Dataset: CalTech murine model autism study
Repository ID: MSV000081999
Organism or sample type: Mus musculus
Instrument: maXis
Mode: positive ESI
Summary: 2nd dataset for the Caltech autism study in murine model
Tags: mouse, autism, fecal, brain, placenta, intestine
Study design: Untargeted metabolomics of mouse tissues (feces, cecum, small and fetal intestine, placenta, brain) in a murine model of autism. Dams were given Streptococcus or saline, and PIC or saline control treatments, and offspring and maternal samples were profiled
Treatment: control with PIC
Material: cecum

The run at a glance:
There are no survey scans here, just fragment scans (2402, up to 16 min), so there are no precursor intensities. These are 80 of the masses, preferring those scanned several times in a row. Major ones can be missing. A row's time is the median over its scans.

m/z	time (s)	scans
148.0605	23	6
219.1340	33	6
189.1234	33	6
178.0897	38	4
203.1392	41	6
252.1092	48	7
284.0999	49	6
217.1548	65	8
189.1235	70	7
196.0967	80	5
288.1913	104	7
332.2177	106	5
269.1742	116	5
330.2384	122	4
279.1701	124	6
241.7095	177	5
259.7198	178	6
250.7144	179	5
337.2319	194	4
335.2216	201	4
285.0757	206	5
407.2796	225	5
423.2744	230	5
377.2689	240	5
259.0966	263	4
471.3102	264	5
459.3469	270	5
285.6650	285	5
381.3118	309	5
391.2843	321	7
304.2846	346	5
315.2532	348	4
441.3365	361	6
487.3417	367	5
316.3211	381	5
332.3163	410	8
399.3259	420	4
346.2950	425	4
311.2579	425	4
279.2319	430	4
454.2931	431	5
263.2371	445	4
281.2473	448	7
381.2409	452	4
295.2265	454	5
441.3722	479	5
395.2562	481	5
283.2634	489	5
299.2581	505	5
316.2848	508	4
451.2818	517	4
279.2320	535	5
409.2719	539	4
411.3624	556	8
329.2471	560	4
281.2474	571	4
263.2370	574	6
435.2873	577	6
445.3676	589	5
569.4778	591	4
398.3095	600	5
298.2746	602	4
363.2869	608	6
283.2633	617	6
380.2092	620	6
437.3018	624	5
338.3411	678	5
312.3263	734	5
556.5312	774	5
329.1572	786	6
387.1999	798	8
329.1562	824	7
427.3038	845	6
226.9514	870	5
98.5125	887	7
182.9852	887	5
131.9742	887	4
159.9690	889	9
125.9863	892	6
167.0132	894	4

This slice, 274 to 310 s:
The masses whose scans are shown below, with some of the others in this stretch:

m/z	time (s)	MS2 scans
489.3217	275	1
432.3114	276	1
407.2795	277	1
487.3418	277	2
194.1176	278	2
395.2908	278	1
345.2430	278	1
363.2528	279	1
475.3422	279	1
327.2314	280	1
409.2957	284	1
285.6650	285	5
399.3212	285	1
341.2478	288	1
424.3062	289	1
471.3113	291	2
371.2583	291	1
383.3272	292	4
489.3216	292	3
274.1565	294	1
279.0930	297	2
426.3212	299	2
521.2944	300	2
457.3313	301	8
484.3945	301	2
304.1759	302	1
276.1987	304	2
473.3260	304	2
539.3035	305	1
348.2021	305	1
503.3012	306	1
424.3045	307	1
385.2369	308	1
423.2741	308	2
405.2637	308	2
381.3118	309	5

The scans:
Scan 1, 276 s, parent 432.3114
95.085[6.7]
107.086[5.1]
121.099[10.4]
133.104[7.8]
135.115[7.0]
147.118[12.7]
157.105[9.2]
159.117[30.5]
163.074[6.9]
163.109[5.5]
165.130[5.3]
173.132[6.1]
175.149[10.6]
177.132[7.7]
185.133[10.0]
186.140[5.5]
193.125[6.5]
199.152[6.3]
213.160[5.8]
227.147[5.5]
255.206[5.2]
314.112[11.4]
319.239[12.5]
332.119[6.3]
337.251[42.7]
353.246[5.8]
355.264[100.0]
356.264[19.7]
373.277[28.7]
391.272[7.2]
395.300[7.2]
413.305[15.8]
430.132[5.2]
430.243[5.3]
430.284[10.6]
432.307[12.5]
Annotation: Ion formula C26H42NO4+; adduct and structure open. Estimated probability 0.97.
Assigned peaks:
95.085 C7H11+
107.086 C8H11+
147.118 C11H15+
159.117 C12H15+
173.132 C13H17+
175.149 C13H19+
185.133 C14H17+
337.251 C24H33O+
353.246 C24H33O2+
355.264 C24H35O2+ loss of C2H7NO2
432.307 C26H42NO4+ (precursor)

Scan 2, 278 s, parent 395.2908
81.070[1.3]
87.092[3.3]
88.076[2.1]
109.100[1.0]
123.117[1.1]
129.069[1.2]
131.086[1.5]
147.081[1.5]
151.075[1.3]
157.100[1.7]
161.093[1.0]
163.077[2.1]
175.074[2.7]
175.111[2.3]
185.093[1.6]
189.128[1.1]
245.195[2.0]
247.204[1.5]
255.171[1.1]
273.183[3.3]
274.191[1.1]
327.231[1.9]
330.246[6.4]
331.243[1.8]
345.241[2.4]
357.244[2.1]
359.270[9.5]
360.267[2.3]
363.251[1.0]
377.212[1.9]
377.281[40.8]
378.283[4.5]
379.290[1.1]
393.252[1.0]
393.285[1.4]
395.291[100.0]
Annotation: Ion formula C22H39N2O4+; adduct and structure open. A better scan would help confirm this. Estimated probability 0.93.
Assigned peaks:
87.092 C4H11N2+
88.076 C4H10NO+
163.077 C10H11O2+
175.074 C11H11O2+
175.111 C12H15O+
359.270 C22H35N2O2+ loss of 2 H2O
377.281 C22H37N2O3+ loss of H2O
395.291 C22H39N2O4+ (precursor)

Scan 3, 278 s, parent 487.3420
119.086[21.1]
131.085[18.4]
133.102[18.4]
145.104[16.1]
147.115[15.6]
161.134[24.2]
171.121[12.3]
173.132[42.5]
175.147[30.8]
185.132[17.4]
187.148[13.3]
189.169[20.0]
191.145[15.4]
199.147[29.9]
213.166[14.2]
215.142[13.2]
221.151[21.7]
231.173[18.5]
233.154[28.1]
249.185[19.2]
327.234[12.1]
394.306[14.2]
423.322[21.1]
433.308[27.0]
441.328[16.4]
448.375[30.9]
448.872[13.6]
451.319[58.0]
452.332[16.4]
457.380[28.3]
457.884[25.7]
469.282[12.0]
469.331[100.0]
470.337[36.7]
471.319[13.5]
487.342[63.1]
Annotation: Ion formula C30H47O5+; adduct and structure open. Estimated probability 1.00.
Assigned peaks:
119.086 C9H11+
131.085 C10H11+
133.102 C10H13+
161.134 C12H17+
173.132 C13H17+
175.147 C13H19+
185.132 C14H17+
187.148 C14H19+
199.147 C15H19+
215.142 C15H19O+
231.173 C16H23O+
233.154 C15H21O2+
249.185 C16H25O2+
327.234 C22H31O2+
433.308 C30H41O2+ loss of 3 H2O
451.319 C30H43O3+ loss of 2 H2O
469.331 C30H45O4+ loss of H2O
487.342 C30H47O5+ (precursor)

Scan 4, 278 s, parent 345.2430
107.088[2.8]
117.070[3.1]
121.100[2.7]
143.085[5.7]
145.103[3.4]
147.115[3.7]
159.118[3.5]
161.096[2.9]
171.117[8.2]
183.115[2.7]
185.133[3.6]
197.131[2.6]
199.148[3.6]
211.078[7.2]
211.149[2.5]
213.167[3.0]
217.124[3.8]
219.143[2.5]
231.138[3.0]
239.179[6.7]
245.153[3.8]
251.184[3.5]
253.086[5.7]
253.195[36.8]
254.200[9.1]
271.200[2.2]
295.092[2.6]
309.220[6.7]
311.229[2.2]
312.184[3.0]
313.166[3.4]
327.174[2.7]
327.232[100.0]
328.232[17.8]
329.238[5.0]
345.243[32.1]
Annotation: Ion C22H33O3+, likely [M+H-2H2O]+ of C22H36O5; structure open. Estimated probability 0.73. Likely class: Steroids and steroid derivatives.
Ranked candidates for C22H36O5 [M+H-2H2O]+:
Bisnorcholic acid, CC(C(=O)O)C1CCC2C3C(O)CC4CC(O)CCC4(C)C3CC(O)C12C, p=0.08
Dinoravicholic acid, CC(C(=O)O)C1C(O)CC2C3C(O)CC4CC(O)CCC4(C)C3CCC21C, p=0.07
not listed, p=0.85
Assigned peaks:
143.085 C11H11+
171.117 C13H15+
239.179 C18H23+
253.195 C19H25+ loss of C3H8O3
309.220 C22H29O+ loss of 2 H2O
327.232 C22H31O2+ loss of H2O
345.243 C22H33O3+ (precursor)

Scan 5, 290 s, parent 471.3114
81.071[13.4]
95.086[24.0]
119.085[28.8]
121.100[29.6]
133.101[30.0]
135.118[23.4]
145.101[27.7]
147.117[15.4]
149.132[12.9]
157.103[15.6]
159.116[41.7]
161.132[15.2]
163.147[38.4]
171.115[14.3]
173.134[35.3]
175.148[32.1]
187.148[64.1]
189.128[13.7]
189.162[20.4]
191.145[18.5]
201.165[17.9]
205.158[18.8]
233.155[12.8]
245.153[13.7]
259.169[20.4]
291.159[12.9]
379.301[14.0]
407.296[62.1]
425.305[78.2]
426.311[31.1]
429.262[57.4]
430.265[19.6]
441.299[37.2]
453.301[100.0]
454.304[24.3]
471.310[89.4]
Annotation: Ion formula C29H43O5+; adduct and structure open. Estimated probability 1.00.
Assigned peaks:
81.071 C6H9+
95.086 C7H11+
119.085 C9H11+
121.100 C9H13+
133.101 C10H13+
135.118 C10H15+
145.101 C11H13+
147.117 C11H15+
149.132 C11H17+
159.116 C12H15+
161.132 C12H17+
163.147 C12H19+
175.148 C13H19+
187.148 C14H19+
189.128 C13H17O+
201.165 C15H21+
205.158 C14H21O+
233.155 C15H21O2+
245.153 C16H21O2+
259.169 C17H23O2+
291.159 C17H23O4+
379.301 C27H39O+ loss of C2H4O4
407.296 C28H39O2+ loss of CH2O2 + H2O
425.305 C28H41O3+ loss of CH2O2
429.262 C26H37O5+ loss of C3H6
441.299 C28H41O4+ loss of CH2O
453.301 C29H41O4+ loss of H2O
471.310 C29H43O5+ (precursor)

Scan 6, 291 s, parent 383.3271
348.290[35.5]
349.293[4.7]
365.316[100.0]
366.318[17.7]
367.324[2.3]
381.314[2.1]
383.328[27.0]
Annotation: Ion C22H43N2O3+, likely [M+H]+ of C22H42N2O3; structure open. Estimated probability 0.97.
Assigned peaks:
348.290 C22H38NO2+ loss of H2O + NH3
365.316 C22H41N2O2+ loss of H2O
383.328 C22H43N2O3+ (precursor)

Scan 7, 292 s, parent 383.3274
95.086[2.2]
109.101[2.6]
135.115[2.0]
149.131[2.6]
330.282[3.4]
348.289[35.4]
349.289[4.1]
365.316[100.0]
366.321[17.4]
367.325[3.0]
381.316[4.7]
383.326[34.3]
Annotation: Ion C22H43N2O3+, likely [M+H]+ of C22H42N2O3; structure open. Estimated probability 0.96.
Assigned peaks:
348.289 C22H38NO2+ loss of H2O + NH3
365.316 C22H41N2O2+ loss of H2O
383.326 C22H43N2O3+ (precursor)

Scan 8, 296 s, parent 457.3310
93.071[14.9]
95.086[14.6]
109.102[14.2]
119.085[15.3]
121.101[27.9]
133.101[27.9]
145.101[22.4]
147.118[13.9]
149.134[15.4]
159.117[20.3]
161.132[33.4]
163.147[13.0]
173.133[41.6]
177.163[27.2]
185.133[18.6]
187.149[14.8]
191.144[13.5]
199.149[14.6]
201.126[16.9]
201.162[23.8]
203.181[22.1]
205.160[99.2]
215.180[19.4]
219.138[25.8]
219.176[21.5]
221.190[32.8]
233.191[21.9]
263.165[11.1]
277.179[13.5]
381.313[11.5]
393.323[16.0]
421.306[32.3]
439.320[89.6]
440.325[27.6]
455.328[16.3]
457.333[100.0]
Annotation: Ion formula C29H45O4+; adduct and structure open. Estimated probability 1.00.
Assigned peaks:
93.071 C7H9+
95.086 C7H11+
109.102 C8H13+
119.085 C9H11+
121.101 C9H13+
133.101 C10H13+
145.101 C11H13+
147.118 C11H15+
159.117 C12H15+
161.132 C12H17+
163.147 C12H19+
173.133 C13H17+
177.163 C13H21+
185.133 C14H17+
187.149 C14H19+
191.144 C13H19O+
199.149 C15H19+
201.126 C14H17O+
201.162 C15H21+
203.181 C15H23+
205.160 C14H21O+
215.180 C16H23+
219.138 C14H19O2+
219.176 C15H23O+
221.190 C15H25O+
233.191 C16H25O+
263.165 C16H23O3+
277.179 C17H25O3+
381.313 C27H41O+ loss of C2H4O3
421.306 C29H41O2+ loss of 2 H2O
439.320 C29H43O3+ loss of H2O

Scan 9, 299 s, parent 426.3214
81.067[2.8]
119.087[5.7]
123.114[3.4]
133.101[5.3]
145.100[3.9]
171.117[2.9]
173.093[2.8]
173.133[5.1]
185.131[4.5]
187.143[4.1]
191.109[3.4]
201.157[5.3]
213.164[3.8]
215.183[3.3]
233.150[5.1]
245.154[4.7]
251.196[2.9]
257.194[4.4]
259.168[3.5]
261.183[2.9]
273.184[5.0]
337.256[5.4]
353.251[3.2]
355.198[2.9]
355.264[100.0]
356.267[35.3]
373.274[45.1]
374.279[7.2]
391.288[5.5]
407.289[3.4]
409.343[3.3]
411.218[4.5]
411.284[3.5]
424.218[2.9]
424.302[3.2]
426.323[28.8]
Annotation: cholic acid, CC(CCC(=O)O)C1CCC2C3C(O)CC4CC(O)CCC4(C)C3CC(O)C12C or a close isomer (C24H40O5, [M+NH4]+). Estimated probability 0.94. Likely class: Steroids and steroid derivatives.
Ranked candidates for C24H40O5 [M+NH4]+:
cholic acid, CC(CCC(=O)O)C1CCC2C3C(O)CC4CC(O)CCC4(C)C3CC(O)C12C, p=0.43
Muricholic acid, CC(CCC(=O)O)C1CCC2C3C(O)C(O)C4CC(O)CCC4(C)C3CCC12C, p=0.10
CC(CCC(=O)O)C1C(O)CC2C3C(O)CC4CCCCC4(C)C3CC(O)C21C, p=0.07
CC(CCC(=O)O)C1CC(O)C2C3CCC4CC(O)CCC4(C)C3C(O)CC12C, p=0.05
1,3,12-Trihydroxycholan-24-oic acid, CC(CCC(=O)O)C1CCC2C3CCC4CC(O)CC(O)C4(C)C3CC(O)C12C, p=0.04
not listed, p=0.31
Assigned peaks:
119.087 C9H11+
133.101 C10H13+
173.133 C13H17+
185.131 C14H17+
355.264 C24H35O2+
373.274 C24H37O3+ loss of 2 H2O + NH3
426.323 C24H44NO5+ (precursor)

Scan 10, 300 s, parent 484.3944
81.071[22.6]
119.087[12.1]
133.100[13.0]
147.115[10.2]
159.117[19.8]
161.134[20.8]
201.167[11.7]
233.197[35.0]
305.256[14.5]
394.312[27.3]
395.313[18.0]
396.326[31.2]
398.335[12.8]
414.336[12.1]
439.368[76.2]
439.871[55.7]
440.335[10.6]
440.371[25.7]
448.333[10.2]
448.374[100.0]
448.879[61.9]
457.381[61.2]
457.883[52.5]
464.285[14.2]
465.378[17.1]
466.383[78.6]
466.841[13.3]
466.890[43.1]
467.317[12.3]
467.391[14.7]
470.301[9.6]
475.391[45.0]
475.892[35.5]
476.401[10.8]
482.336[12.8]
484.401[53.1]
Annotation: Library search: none. Formula: undetermined. Neutral losses: H2O to 466.383, HCN to 457.381, 2 H2O to 448.374. By mass alone: 159.117 C12H15+, 81.071 C6H9+.

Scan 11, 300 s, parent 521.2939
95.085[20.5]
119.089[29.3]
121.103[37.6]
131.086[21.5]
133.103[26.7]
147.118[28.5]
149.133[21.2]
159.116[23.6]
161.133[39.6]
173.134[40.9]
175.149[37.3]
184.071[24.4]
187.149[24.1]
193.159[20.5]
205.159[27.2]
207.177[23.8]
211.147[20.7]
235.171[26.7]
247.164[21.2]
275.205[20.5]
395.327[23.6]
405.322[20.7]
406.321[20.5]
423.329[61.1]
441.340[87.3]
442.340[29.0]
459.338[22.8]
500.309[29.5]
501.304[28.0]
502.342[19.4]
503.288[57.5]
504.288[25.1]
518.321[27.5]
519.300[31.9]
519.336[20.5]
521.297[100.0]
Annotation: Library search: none. Formula: undetermined. Neutral losses: SO3 to 441.340. By mass alone: 161.133 C12H17+, 149.133 C11H17+, 147.118 C11H15+, 131.086 C10H11+.

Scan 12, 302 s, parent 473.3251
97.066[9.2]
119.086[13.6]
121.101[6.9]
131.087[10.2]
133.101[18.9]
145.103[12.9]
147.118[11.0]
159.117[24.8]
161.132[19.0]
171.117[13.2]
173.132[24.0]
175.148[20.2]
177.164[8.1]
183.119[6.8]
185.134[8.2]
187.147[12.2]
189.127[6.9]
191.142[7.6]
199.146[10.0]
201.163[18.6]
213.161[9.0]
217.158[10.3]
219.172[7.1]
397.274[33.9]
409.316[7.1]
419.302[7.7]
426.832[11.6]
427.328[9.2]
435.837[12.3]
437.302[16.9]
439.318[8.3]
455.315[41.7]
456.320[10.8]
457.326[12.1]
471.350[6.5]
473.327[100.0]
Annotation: Ion formula C29H45O5+; adduct and structure open. Estimated probability 1.00.
Assigned peaks:
97.066 C6H9O+
119.086 C9H11+
121.101 C9H13+
131.087 C10H11+
133.101 C10H13+
147.118 C11H15+
159.117 C12H15+
161.132 C12H17+
171.117 C13H15+
173.132 C13H17+
175.148 C13H19+
177.164 C13H21+
187.147 C14H19+
189.127 C13H17O+
191.142 C13H19O+
201.163 C15H21+
217.158 C15H21O+
397.274 C26H37O3+ loss of C3H8O2
437.302 C29H41O3+ loss of 2 H2O
455.315 C29H43O4+ loss of H2O
473.327 C29H45O5+ (precursor)

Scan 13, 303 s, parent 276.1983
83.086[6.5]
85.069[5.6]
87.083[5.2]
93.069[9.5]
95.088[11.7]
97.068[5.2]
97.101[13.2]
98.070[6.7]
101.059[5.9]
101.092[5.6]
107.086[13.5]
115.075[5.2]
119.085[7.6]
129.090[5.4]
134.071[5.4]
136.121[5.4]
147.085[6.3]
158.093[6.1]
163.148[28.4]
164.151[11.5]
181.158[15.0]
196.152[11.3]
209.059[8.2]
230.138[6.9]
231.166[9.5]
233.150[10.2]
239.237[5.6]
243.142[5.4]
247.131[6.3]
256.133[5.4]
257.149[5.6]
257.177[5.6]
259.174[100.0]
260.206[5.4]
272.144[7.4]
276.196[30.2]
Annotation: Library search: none. Ranked ion formulas (unconfirmed): C14H30NO2S+, score 0.53. Top candidate: [M+H]+ of C14H29NO2S. Assuming C14H30NO2S+: peaks explained: 259.174 C14H27O2S+, 181.158 C12H21O+, 163.148 C12H19+, 147.085 C7H15OS+, 129.090 C7H13O2+, 119.085 C9H11+, 115.075 C6H11O2+, 107.086 C8H11+, 101.059 C5H9O2+, 97.101 C7H13+, 93.069 C7H9+, 83.086 C6H11+.

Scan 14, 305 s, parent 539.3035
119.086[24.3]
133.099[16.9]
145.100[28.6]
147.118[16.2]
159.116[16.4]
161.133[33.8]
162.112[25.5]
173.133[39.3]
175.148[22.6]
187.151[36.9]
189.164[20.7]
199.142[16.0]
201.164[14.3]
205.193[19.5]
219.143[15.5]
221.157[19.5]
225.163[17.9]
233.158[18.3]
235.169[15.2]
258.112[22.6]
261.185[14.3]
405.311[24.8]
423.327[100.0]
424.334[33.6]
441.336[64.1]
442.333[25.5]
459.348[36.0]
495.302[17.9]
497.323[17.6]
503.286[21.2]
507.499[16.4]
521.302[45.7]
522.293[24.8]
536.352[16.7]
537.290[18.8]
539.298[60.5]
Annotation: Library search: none. Formula: undetermined. Neutral losses: SO3 to 459.348. By mass alone: 173.133 C13H17+, 161.133 C12H17+, 147.118 C11H15+, 119.086 C9H11+.

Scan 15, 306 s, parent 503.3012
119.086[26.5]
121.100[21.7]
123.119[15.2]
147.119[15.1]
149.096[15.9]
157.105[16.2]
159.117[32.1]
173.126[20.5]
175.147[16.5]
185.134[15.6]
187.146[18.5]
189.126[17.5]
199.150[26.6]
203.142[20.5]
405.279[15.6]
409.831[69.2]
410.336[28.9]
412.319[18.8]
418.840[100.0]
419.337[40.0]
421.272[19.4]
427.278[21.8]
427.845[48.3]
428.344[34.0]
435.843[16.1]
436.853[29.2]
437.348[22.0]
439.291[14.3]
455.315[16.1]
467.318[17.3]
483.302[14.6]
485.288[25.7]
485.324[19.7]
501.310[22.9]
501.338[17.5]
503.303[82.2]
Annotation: Tentative composition C29H43O7+. Some main peaks are unassigned, so the spectrum may be mixed.

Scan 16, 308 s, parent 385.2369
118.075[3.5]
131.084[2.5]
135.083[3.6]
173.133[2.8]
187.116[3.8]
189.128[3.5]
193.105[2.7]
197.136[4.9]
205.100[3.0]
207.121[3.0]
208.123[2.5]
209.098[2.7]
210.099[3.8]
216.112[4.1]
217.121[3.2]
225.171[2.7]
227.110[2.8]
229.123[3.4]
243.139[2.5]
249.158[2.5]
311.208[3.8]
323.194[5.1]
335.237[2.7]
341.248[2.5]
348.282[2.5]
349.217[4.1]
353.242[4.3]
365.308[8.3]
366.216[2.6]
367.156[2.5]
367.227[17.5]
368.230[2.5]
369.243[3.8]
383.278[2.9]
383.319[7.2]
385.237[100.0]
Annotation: Ion C24H33O4+, likely [M+H]+ of C24H32O4; structure open.

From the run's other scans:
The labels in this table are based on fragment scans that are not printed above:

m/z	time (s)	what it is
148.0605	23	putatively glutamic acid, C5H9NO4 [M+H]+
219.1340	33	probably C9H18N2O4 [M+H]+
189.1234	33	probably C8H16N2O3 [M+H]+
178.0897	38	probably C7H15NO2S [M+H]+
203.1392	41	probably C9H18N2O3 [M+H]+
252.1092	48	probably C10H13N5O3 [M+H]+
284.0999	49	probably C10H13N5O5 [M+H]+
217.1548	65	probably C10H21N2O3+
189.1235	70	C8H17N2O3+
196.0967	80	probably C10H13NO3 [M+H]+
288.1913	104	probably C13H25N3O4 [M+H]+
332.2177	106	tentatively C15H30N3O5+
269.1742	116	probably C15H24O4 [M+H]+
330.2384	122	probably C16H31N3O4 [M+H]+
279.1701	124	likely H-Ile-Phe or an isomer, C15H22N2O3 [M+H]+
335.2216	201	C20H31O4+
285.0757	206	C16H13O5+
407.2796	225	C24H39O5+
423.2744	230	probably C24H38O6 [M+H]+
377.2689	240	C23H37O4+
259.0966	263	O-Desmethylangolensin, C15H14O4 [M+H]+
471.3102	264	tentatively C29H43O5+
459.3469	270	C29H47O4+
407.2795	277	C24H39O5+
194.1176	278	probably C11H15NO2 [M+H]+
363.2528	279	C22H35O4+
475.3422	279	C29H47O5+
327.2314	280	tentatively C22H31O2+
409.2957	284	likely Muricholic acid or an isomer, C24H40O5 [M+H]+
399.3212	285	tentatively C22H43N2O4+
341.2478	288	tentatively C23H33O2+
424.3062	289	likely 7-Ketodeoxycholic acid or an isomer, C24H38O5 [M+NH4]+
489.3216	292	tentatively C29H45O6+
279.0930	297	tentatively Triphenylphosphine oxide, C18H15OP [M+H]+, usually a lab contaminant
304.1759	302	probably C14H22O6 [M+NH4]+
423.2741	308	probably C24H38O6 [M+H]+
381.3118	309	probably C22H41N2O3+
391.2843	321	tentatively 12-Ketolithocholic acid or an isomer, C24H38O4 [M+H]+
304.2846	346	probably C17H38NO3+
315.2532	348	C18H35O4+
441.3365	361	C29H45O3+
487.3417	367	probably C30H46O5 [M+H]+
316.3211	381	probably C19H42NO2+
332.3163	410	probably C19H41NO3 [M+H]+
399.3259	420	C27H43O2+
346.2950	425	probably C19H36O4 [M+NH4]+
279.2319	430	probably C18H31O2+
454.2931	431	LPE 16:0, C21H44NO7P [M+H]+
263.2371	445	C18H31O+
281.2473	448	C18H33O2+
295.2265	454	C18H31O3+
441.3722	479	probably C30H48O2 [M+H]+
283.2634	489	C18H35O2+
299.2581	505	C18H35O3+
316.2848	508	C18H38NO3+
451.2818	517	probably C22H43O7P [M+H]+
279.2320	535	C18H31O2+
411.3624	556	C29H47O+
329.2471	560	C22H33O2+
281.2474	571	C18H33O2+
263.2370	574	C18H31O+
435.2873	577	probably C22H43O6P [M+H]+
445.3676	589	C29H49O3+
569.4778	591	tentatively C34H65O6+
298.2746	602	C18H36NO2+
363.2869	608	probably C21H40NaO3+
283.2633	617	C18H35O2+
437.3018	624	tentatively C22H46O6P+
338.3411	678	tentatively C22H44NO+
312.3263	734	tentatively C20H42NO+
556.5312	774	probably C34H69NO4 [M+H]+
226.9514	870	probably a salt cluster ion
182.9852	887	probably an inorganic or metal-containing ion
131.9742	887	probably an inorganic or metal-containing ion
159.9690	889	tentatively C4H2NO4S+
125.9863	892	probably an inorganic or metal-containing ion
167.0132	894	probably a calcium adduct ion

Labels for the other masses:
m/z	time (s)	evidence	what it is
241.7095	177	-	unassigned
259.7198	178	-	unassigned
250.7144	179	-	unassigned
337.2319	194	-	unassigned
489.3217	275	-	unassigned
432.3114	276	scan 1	C26H42NO4+
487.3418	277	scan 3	C30H47O5+
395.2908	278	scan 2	probably C22H39N2O4+
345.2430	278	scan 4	probably C22H36O5 [M+H-2H2O]+
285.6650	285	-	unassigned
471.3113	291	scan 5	C29H43O5+
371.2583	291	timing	probably [M+H-2H2O]+ of the molecule that gives 424.3062 (likely 7-Ketodeoxycholic acid or an isomer)
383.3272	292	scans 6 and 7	probably C22H42N2O3 [M+H]+
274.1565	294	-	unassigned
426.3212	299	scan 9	cholic acid or an isomer, C24H40O5 [M+NH4]+
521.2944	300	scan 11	unassigned
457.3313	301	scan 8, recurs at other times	C29H45O4+ (perhaps background, or a peak's tail)
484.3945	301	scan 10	unassigned
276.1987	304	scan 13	unassigned
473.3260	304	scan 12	C29H45O5+
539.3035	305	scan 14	unassigned
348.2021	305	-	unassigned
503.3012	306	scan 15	tentatively C29H43O7+ (the spectrum may be mixed)
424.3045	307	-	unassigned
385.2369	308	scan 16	probably C24H32O4 [M+H]+
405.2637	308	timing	probably [M+H-H2O]+ of the molecule that gives 423.2741 (C24H38O6)
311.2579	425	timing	probably [M+H-H2O]+ of the molecule that gives 346.2950 (C19H36O4)
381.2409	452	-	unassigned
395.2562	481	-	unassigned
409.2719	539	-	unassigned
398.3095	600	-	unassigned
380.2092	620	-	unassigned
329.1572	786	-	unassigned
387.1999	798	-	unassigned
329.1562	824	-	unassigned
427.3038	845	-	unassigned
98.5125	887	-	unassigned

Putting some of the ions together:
- At 289 s, 2 masses probably come from one molecule, likely 7-Ketodeoxycholic acid or an isomer (C24H38O5): 424.3062 [M+NH4]+ and 371.2583 [M+H-2H2O]+.
- At 308 s, 2 masses probably come from one molecule, C24H38O6: 423.2741 [M+H]+ and 405.2637 [M+H-H2O]+.
- At 425 s, 2 masses probably come from one molecule, C19H36O4: 346.2950 [M+NH4]+ and 311.2579 [M+H-H2O]+.